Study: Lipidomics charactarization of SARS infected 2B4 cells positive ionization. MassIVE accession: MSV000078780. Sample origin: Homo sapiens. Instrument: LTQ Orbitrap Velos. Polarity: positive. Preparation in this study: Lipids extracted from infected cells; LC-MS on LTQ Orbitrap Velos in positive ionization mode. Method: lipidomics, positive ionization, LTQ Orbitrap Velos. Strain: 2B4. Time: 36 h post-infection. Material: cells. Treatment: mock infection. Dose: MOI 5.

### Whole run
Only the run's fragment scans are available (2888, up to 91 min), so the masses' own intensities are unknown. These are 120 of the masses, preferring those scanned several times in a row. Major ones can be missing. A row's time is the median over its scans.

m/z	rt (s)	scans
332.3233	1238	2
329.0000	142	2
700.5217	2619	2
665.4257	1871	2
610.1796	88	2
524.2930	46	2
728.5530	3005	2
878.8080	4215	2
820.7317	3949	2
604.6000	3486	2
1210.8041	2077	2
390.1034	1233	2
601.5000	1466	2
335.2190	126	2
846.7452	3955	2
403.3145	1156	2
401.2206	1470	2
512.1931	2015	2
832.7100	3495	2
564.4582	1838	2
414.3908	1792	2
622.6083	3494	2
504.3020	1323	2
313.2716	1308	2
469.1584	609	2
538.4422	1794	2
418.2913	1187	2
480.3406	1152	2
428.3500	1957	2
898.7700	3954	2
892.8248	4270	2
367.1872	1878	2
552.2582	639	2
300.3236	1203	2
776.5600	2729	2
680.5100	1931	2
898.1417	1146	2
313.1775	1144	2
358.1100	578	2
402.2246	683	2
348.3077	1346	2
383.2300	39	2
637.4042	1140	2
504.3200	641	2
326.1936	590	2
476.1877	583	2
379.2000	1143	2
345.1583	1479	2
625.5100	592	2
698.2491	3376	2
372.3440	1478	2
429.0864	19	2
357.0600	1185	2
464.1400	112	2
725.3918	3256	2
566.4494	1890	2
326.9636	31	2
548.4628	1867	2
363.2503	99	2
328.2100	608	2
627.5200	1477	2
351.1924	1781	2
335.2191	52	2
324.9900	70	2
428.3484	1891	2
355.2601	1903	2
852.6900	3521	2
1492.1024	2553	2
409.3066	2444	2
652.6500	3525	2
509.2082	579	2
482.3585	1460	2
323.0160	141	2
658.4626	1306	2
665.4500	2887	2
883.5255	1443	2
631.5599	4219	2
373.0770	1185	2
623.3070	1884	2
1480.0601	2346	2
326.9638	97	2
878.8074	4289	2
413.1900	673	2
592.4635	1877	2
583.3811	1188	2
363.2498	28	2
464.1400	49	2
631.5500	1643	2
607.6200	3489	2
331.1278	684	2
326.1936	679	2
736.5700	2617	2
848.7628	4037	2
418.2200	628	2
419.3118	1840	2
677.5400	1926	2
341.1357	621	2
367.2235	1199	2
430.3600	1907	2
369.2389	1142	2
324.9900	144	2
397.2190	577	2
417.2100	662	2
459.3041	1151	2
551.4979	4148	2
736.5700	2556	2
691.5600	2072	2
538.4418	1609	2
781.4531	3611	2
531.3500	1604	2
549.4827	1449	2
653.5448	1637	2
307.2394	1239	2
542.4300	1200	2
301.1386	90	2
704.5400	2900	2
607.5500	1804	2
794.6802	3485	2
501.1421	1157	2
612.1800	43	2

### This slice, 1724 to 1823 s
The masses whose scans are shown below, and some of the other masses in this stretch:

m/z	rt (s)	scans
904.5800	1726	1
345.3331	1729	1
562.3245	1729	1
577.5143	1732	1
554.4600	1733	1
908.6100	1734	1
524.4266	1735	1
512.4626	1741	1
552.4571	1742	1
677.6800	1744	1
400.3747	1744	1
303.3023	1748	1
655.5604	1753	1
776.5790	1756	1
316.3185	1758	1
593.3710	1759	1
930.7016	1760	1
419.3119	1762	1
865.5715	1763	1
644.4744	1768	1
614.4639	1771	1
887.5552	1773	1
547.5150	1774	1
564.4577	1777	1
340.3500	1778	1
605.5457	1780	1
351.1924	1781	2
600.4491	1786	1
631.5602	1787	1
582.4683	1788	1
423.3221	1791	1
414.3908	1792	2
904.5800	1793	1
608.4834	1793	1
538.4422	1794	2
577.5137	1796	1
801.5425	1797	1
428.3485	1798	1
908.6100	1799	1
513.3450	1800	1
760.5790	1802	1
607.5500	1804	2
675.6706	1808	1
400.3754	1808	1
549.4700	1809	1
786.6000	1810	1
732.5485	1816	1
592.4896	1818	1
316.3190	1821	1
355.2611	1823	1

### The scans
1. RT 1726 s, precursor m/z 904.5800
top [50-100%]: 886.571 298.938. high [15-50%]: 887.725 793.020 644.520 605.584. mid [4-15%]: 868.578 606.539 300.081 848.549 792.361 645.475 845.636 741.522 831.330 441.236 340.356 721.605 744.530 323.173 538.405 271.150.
Tentative composition C47H87NO13P+. This scan alone may not settle the call.

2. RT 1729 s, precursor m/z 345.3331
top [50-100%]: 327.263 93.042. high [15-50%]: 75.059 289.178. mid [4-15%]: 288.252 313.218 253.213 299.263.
Tentative composition C21H45O3+. This scan alone may not settle the call. Much of the strong signal is not assigned to this ion.

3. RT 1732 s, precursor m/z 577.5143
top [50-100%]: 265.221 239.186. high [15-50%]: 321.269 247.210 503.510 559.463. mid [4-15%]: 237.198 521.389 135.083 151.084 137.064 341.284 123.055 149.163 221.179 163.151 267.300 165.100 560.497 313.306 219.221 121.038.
Composition C37H69O4+; not identified further. This scan alone may not settle the call.

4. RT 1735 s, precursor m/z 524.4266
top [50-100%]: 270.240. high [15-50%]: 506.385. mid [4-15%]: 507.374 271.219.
Formula candidates: C31H58NO5+, score 0.35.

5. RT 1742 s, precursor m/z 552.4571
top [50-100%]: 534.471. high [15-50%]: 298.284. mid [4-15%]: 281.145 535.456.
Tentative composition C33H62NO5+. This scan alone may not settle the call.

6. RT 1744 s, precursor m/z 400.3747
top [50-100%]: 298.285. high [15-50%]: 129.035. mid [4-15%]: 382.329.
Tentative composition C24H50NO3+. This scan alone may not settle the call. Confidence 0.71.

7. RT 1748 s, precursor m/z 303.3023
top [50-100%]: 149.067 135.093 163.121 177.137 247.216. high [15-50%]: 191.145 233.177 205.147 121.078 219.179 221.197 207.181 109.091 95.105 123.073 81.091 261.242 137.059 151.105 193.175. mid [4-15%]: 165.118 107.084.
Composition C22H39+; not identified further. This scan alone may not settle the call. Much of the strong signal is not assigned to this ion.

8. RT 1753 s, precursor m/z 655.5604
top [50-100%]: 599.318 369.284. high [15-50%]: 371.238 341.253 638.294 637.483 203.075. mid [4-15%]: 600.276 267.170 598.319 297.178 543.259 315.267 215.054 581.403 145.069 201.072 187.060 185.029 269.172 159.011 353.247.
Tentative composition C43H75O4+. Much of the strong signal is not assigned to this ion.

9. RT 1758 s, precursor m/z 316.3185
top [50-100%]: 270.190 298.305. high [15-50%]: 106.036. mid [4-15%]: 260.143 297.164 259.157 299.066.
Composition C19H42NO2+; not identified further.

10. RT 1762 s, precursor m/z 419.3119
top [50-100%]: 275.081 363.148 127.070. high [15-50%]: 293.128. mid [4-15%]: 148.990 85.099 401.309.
Tentative composition C26H43O4+. This scan alone may not settle the call. Much of the strong signal is not assigned to this ion.

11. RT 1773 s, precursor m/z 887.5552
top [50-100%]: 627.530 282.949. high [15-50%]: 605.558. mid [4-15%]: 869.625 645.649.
Tentative composition C47H84O13P+. Confidence 0.57.
Fragment ions: 627.530 C41H71O4+; 605.558 C36H78O4P+

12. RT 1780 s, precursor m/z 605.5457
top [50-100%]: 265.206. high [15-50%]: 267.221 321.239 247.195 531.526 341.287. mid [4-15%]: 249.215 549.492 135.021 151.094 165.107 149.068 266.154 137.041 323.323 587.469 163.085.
Composition C39H73O4+; not identified further. This scan alone may not settle the call.

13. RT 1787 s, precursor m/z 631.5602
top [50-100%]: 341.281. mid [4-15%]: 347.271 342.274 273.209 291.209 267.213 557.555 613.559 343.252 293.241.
C41H75O4+; most likely C41H76O5 as [M+H-H2O]+. No structure assigned. This scan alone may not settle the call. Confidence 0.85.
Fragment ions: 347.271 C26H35+; 341.281 C24H37O+; 291.209 C22H27+

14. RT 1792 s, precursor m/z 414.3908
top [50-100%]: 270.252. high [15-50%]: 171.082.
Composition C25H52NO3+; not identified further. This scan alone may not settle the call.

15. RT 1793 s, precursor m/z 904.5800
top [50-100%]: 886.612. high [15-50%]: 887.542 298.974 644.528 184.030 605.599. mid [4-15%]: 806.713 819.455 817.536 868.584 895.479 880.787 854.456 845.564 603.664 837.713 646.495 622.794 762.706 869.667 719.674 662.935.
Tentative composition C47H87NO13P+. This scan alone may not settle the call.

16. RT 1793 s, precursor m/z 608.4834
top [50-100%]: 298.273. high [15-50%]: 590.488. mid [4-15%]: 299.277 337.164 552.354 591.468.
Formula candidates: C36H66NO6+, score 0.29.

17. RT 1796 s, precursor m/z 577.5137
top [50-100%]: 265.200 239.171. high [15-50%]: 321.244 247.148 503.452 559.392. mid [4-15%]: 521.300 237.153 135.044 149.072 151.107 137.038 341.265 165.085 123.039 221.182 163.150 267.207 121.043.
Composition C37H69O4+; not identified further. This scan alone may not settle the call.

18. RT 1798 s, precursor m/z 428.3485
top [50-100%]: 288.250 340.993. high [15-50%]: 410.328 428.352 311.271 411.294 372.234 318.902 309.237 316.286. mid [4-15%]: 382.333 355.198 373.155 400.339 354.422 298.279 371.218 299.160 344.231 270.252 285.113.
Tentative composition C28H46NO2+. This scan alone may not settle the call. Much of the strong signal is not assigned to this ion.

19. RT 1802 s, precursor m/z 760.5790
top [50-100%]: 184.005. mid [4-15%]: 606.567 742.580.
A weak lead: PC 34:1, C42H82NO8P, [M+H]+. This scan alone may not settle the call. Confidence 0.58.

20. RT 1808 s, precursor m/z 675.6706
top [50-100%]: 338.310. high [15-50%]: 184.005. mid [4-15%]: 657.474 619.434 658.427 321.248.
Tentative composition C44H87N2O2+. This scan alone may not settle the call. Much of the strong signal is not assigned to this ion.

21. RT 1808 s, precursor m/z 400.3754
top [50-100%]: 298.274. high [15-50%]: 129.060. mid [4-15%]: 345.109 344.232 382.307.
Tentative composition C24H50NO3+. This scan alone may not settle the call.

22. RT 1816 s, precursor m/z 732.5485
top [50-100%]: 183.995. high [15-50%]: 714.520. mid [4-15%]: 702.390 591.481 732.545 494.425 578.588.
Tentative composition C40H79NO8P+. This scan alone may not settle the call.

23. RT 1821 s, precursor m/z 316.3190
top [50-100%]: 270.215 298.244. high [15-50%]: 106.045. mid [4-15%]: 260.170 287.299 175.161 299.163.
Tentative composition C19H42NO2+. This scan alone may not settle the call.

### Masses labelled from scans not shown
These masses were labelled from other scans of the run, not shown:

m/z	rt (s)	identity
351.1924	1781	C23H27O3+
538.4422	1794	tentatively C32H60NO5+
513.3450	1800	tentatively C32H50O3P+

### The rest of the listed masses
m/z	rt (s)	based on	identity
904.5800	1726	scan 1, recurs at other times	tentatively C47H87NO13P+ (perhaps background, or a peak's tail)
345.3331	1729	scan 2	tentatively C21H45O3+ (the spectrum may be mixed)
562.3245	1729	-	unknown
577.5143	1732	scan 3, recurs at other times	probably C37H69O4+ (perhaps background, or a peak's tail)
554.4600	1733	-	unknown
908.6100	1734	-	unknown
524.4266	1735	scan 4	unknown
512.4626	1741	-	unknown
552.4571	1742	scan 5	tentatively C33H62NO5+
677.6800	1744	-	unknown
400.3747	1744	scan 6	tentatively C24H50NO3+
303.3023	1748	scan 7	probably C22H39+ (the spectrum may be mixed)
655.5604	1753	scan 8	tentatively C43H75O4+ (the spectrum may be mixed)
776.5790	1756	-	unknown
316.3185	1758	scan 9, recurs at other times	probably C19H42NO2+ (perhaps background, or a peak's tail)
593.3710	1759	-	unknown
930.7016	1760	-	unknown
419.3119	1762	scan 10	tentatively C26H43O4+ (the spectrum may be mixed)
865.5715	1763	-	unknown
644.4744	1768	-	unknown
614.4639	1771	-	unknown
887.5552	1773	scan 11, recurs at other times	tentatively C47H84O13P+ (perhaps background, or a peak's tail)
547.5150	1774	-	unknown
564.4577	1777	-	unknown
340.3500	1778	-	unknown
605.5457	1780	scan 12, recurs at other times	probably C39H73O4+ (perhaps background, or a peak's tail)
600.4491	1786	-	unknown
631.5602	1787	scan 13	probably C41H76O5 [M+H-H2O]+
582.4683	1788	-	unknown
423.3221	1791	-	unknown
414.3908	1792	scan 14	probably C25H52NO3+
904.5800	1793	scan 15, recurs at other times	tentatively C47H87NO13P+ (perhaps background, or a peak's tail)
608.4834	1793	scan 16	unknown
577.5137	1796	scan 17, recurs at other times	probably C37H69O4+ (perhaps background, or a peak's tail)
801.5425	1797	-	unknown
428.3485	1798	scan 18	tentatively C28H46NO2+ (the spectrum may be mixed)
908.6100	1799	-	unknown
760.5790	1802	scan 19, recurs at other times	tentatively PC 34:1, C42H82NO8P [M+H]+ (perhaps background, or a peak's tail)
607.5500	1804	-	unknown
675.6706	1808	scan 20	tentatively C44H87N2O2+ (the spectrum may be mixed)
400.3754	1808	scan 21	tentatively C24H50NO3+
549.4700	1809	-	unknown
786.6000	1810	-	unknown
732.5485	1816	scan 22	tentatively C40H79NO8P+
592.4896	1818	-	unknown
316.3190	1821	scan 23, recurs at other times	tentatively C19H42NO2+ (perhaps background, or a peak's tail)
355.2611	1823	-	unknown